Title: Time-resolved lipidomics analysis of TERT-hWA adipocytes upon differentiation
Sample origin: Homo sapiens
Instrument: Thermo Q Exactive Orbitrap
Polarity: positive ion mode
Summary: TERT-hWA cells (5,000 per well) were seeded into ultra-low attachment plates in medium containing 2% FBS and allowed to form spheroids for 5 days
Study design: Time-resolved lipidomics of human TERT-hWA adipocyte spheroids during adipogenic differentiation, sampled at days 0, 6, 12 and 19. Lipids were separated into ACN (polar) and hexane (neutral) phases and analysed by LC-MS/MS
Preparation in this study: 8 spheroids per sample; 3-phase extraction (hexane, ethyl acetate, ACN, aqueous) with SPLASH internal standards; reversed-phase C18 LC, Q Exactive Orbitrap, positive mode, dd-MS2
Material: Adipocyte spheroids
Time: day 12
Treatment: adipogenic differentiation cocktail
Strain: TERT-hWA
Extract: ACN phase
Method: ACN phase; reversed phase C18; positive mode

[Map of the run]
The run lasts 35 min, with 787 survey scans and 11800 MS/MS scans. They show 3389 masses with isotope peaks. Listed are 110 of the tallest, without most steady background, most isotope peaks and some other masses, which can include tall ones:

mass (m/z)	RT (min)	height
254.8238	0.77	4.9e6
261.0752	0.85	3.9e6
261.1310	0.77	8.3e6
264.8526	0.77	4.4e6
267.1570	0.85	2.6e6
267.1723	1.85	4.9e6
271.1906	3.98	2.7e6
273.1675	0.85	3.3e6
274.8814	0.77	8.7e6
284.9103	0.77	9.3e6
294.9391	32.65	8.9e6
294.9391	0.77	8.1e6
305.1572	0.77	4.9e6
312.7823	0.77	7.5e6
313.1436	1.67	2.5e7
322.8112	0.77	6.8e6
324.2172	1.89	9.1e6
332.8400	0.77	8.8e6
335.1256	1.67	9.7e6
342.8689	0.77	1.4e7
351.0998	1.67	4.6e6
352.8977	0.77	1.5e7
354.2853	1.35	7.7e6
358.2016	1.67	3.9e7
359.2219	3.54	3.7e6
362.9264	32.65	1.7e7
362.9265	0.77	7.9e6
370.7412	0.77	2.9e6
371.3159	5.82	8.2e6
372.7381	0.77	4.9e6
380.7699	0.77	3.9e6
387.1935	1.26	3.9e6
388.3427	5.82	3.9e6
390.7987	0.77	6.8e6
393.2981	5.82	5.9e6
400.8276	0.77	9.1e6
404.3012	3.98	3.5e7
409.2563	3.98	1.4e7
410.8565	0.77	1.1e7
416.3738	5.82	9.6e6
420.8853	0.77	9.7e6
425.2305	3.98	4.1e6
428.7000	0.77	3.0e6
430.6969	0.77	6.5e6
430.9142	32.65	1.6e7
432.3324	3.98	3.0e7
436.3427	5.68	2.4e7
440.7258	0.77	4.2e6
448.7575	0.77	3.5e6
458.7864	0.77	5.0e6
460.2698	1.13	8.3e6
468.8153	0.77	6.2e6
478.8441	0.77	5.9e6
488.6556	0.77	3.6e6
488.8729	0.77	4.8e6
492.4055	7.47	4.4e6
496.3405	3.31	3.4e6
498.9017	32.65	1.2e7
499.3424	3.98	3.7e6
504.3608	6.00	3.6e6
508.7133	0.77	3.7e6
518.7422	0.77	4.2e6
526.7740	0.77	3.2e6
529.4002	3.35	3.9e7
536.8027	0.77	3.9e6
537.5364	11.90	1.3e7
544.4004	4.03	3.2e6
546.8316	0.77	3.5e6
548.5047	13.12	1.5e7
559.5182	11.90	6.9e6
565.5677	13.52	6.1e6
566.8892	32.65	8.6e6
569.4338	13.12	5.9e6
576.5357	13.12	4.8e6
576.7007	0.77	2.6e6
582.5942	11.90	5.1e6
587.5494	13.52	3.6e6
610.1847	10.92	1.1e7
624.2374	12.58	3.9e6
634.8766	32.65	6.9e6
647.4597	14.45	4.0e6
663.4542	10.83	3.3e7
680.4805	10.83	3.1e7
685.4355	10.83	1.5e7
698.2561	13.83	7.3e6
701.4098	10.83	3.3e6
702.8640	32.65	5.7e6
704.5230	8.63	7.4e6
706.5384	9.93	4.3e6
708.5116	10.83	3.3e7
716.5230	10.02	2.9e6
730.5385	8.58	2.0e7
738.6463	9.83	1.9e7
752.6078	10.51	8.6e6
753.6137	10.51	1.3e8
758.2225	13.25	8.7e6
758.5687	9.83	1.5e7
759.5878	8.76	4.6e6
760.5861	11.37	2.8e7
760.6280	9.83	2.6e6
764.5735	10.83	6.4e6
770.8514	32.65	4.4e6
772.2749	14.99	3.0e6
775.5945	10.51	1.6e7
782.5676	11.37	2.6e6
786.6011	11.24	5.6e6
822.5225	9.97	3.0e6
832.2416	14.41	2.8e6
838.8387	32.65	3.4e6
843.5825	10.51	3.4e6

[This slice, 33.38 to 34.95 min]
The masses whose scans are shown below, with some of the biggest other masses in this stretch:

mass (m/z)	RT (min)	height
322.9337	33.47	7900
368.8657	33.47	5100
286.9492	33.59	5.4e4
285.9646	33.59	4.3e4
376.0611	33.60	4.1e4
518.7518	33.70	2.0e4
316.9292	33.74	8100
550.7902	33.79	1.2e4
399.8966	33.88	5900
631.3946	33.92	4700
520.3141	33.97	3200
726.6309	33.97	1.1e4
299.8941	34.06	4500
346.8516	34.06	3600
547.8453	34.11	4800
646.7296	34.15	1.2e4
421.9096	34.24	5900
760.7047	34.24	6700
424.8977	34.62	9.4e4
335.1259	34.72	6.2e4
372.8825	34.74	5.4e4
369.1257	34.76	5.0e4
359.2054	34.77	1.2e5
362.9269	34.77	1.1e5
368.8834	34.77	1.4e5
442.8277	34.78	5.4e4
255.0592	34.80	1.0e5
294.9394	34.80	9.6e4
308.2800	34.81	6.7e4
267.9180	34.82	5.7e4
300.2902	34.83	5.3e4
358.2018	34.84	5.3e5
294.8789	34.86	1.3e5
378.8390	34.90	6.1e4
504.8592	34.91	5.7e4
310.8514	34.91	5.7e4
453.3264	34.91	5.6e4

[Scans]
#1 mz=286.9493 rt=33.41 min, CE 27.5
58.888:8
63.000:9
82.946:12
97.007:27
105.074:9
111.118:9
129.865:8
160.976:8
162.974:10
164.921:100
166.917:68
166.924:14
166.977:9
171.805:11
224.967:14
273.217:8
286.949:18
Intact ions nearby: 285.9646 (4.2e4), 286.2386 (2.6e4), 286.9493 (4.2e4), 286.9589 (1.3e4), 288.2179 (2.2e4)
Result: Likely inorganic or metal-containing ion. The spectrum may be mixed.

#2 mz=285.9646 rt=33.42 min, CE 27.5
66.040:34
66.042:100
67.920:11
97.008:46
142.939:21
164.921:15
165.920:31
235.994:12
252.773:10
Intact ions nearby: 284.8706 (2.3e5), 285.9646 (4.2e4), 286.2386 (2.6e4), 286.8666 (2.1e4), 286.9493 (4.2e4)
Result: Likely inorganic or metal-containing ion. A better scan would help confirm this. The spectrum may be mixed.

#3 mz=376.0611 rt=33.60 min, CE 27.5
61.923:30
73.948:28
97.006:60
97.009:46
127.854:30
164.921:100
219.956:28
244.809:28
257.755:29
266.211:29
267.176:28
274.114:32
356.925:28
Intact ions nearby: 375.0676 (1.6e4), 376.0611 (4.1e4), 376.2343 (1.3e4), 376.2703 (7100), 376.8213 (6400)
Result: Likely inorganic or metal-containing ion.

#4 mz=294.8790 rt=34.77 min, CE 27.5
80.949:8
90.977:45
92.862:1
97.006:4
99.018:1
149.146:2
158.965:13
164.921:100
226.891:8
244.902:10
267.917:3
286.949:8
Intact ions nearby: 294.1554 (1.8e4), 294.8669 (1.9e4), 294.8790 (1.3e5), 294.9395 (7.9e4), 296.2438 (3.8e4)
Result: Likely inorganic or metal-containing ion. The spectrum may be mixed.

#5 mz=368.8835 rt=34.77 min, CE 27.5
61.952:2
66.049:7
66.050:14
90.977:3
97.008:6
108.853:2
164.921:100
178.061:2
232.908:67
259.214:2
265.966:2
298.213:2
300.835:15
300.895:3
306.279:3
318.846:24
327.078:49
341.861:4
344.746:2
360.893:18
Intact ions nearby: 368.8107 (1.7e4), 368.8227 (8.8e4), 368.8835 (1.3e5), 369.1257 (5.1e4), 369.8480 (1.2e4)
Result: Likely inorganic or metal-containing ion. The spectrum may be mixed.

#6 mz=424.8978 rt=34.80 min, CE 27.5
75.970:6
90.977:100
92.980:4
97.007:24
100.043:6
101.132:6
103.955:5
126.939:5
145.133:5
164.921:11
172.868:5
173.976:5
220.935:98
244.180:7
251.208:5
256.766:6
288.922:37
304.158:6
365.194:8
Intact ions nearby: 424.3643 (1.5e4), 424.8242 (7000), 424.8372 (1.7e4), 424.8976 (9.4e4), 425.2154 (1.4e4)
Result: Likely inorganic or metal-containing ion. A better scan would help confirm this.

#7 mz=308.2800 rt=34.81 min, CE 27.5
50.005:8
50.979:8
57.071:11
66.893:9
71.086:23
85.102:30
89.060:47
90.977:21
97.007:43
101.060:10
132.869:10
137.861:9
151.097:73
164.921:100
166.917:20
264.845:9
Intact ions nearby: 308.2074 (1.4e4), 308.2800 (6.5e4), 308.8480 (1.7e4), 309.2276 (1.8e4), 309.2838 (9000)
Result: Ion formula probably C16H38NO4+. The call may need more than this one scan.
Peak assignments:
  m/z 151.097 C6H15O4+
  m/z 101.060 C5H9O2+
  m/z 85.102 C6H13+
  m/z 71.086 C5H11+
  m/z 57.071 C4H9+
Candidates for C16H34O4 [M+NH4]+, with the chance of each:
  28% 2-[2-(2-decoxyethoxy)ethoxy]ethanol, CCCCCCCCCCOCCOCCOCCO
  13% 2-[2-(2-decan-2-yloxyethoxy)ethoxy]ethanol, CCCCCCCCC(C)OCCOCCOCCO
  59% none of these

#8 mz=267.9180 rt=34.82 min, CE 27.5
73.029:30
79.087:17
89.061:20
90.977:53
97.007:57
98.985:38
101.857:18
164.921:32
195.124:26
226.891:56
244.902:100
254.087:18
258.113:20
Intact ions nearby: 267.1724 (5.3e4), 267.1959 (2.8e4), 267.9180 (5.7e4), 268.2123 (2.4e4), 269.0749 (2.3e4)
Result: Likely inorganic or metal-containing ion. The spectrum may be mixed.

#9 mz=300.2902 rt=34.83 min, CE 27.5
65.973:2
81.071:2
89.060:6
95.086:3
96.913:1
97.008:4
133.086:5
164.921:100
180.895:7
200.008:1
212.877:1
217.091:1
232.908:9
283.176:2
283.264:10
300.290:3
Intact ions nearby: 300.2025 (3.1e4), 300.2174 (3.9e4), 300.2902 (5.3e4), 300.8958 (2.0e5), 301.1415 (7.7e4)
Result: Ion formula probably C18H38NO2+. Much of the strong signal is not assigned to this ion. The spectrum may be mixed.

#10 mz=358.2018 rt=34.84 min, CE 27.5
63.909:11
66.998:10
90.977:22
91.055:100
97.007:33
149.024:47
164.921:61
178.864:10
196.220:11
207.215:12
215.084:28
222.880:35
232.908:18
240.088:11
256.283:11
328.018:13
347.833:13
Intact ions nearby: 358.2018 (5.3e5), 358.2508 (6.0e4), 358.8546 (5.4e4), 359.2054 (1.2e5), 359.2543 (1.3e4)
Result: Ion formula probably C21H28NO4+. A better scan would help confirm this. Much of the strong signal is not assigned to this ion.

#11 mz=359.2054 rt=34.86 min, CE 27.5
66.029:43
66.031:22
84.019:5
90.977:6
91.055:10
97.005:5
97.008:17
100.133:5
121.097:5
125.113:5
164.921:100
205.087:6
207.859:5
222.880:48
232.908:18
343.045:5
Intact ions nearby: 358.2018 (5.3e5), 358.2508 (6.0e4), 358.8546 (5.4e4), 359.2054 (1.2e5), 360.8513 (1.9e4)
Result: Ion formula probably C21H28NO4+. The selected precursor is its M+1 isotope peak.

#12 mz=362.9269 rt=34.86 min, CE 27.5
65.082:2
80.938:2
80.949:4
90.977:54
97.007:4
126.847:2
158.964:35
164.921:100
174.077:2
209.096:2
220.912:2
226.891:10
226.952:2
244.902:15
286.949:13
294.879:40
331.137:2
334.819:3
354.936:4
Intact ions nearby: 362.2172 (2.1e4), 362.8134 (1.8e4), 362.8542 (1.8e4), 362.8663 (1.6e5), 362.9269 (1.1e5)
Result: Likely salt cluster ion. The spectrum may be mixed.

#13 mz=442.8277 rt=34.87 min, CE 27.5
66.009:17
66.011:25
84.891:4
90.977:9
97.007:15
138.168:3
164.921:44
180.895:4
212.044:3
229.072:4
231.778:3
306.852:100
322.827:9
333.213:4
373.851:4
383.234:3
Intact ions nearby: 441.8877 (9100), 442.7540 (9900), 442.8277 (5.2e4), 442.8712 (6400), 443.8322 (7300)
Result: Likely inorganic or metal-containing ion.

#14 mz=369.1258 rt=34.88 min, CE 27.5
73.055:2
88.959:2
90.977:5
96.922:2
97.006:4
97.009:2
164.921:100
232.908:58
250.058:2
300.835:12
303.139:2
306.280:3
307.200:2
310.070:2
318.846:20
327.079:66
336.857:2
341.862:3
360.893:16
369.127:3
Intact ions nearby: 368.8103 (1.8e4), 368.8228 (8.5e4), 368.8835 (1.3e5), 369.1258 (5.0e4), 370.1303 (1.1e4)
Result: The ion is C21H22O4P+. A better scan would help confirm this. Much of the strong signal is not assigned to this ion. The spectrum may be mixed.

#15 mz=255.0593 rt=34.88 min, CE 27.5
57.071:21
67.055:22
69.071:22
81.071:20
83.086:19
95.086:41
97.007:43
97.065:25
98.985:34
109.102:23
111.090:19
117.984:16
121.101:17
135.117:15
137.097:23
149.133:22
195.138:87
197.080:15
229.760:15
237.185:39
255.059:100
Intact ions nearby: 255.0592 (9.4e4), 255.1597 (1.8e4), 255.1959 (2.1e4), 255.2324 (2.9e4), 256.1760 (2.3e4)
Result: Unassigned.

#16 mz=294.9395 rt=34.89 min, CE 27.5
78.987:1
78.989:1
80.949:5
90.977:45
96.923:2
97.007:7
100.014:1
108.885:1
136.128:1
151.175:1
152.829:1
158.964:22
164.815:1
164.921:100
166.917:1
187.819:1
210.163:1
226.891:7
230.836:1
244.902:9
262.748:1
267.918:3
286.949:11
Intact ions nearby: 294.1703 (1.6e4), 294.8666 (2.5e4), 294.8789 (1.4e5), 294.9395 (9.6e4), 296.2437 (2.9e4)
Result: Likely salt cluster ion. A better scan would help confirm this. The spectrum may be mixed.

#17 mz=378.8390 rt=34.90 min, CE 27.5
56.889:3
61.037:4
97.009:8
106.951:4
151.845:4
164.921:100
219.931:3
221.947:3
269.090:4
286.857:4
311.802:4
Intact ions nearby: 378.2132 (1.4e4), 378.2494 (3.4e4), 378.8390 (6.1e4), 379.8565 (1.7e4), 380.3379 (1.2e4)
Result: Likely inorganic or metal-containing ion. A better scan would help confirm this.

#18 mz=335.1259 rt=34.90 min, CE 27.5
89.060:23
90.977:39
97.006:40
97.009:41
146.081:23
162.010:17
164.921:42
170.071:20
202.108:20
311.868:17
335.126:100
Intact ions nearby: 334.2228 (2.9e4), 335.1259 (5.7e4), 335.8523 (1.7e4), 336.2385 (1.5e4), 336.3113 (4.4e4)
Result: The ion is C19H20NaO4+. This ion alone may not settle the call.

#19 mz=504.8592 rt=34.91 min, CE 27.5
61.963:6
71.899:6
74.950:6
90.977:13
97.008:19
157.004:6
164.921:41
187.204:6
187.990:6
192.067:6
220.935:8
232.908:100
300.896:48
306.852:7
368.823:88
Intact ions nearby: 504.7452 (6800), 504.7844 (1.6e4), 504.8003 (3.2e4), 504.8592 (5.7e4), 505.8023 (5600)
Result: Likely inorganic or metal-containing ion.

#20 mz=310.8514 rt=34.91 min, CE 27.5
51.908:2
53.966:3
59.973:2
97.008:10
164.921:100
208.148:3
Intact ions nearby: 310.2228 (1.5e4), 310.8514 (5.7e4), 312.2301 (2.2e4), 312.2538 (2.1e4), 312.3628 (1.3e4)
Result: Likely inorganic or metal-containing ion.

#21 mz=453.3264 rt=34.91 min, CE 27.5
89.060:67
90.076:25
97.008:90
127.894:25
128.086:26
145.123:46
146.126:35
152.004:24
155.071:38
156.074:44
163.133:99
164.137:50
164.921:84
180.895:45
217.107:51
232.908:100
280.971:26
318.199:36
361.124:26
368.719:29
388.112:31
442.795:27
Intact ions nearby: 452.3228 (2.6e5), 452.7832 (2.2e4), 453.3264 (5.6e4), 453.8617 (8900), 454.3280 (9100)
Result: The ion is C22H46NO8+. The selected precursor is its M+1 isotope peak.

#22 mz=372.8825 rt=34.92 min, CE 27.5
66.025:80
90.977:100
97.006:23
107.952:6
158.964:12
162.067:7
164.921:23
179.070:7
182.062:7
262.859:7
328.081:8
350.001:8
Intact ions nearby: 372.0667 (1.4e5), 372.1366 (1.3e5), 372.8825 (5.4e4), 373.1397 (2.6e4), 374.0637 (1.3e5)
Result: Likely inorganic or metal-containing ion. A better scan would help confirm this.

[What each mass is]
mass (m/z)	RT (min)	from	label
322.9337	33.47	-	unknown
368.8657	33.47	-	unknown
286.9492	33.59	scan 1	probably an inorganic or metal-containing ion
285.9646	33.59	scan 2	probably an inorganic or metal-containing ion
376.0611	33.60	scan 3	probably an inorganic or metal-containing ion
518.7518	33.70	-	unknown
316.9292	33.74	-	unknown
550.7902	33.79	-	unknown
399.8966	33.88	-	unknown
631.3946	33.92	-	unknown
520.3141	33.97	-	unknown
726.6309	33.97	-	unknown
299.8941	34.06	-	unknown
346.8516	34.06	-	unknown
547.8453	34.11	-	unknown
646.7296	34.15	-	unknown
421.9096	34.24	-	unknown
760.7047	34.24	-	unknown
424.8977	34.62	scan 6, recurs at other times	probably an inorganic or metal-containing ion (perhaps background, or a peak's tail)
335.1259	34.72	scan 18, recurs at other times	probably C19H20NaO4+ (perhaps background, or a peak's tail)
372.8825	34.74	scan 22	probably an inorganic or metal-containing ion
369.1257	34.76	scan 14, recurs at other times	probably C21H22O4P+ (the spectrum may be mixed) (perhaps background, or a peak's tail)
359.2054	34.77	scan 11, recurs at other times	perhaps an isotope peak of C21H28NO4+ (perhaps background, or a peak's tail)
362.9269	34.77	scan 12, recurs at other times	probably a salt cluster ion (perhaps background, or a peak's tail)
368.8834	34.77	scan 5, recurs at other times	probably an inorganic or metal-containing ion (perhaps background, or a peak's tail)
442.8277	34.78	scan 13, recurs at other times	probably an inorganic or metal-containing ion (perhaps background, or a peak's tail)
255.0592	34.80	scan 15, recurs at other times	unknown (perhaps background, or a peak's tail)
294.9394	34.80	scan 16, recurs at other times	probably a salt cluster ion (perhaps background, or a peak's tail)
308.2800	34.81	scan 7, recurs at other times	tentatively C16H38NO4+ (perhaps background, or a peak's tail)
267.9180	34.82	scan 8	probably an inorganic or metal-containing ion
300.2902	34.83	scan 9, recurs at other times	tentatively C18H38NO2+ (the spectrum may be mixed) (perhaps background, or a peak's tail)
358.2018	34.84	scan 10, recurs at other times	tentatively C21H28NO4+ (the spectrum may be mixed) (perhaps background, or a peak's tail)
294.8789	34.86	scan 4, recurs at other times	probably an inorganic or metal-containing ion (perhaps background, or a peak's tail)
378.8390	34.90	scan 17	probably an inorganic or metal-containing ion
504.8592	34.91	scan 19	probably an inorganic or metal-containing ion
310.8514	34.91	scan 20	probably an inorganic or metal-containing ion
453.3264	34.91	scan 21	perhaps an isotope peak of C22H46NO8+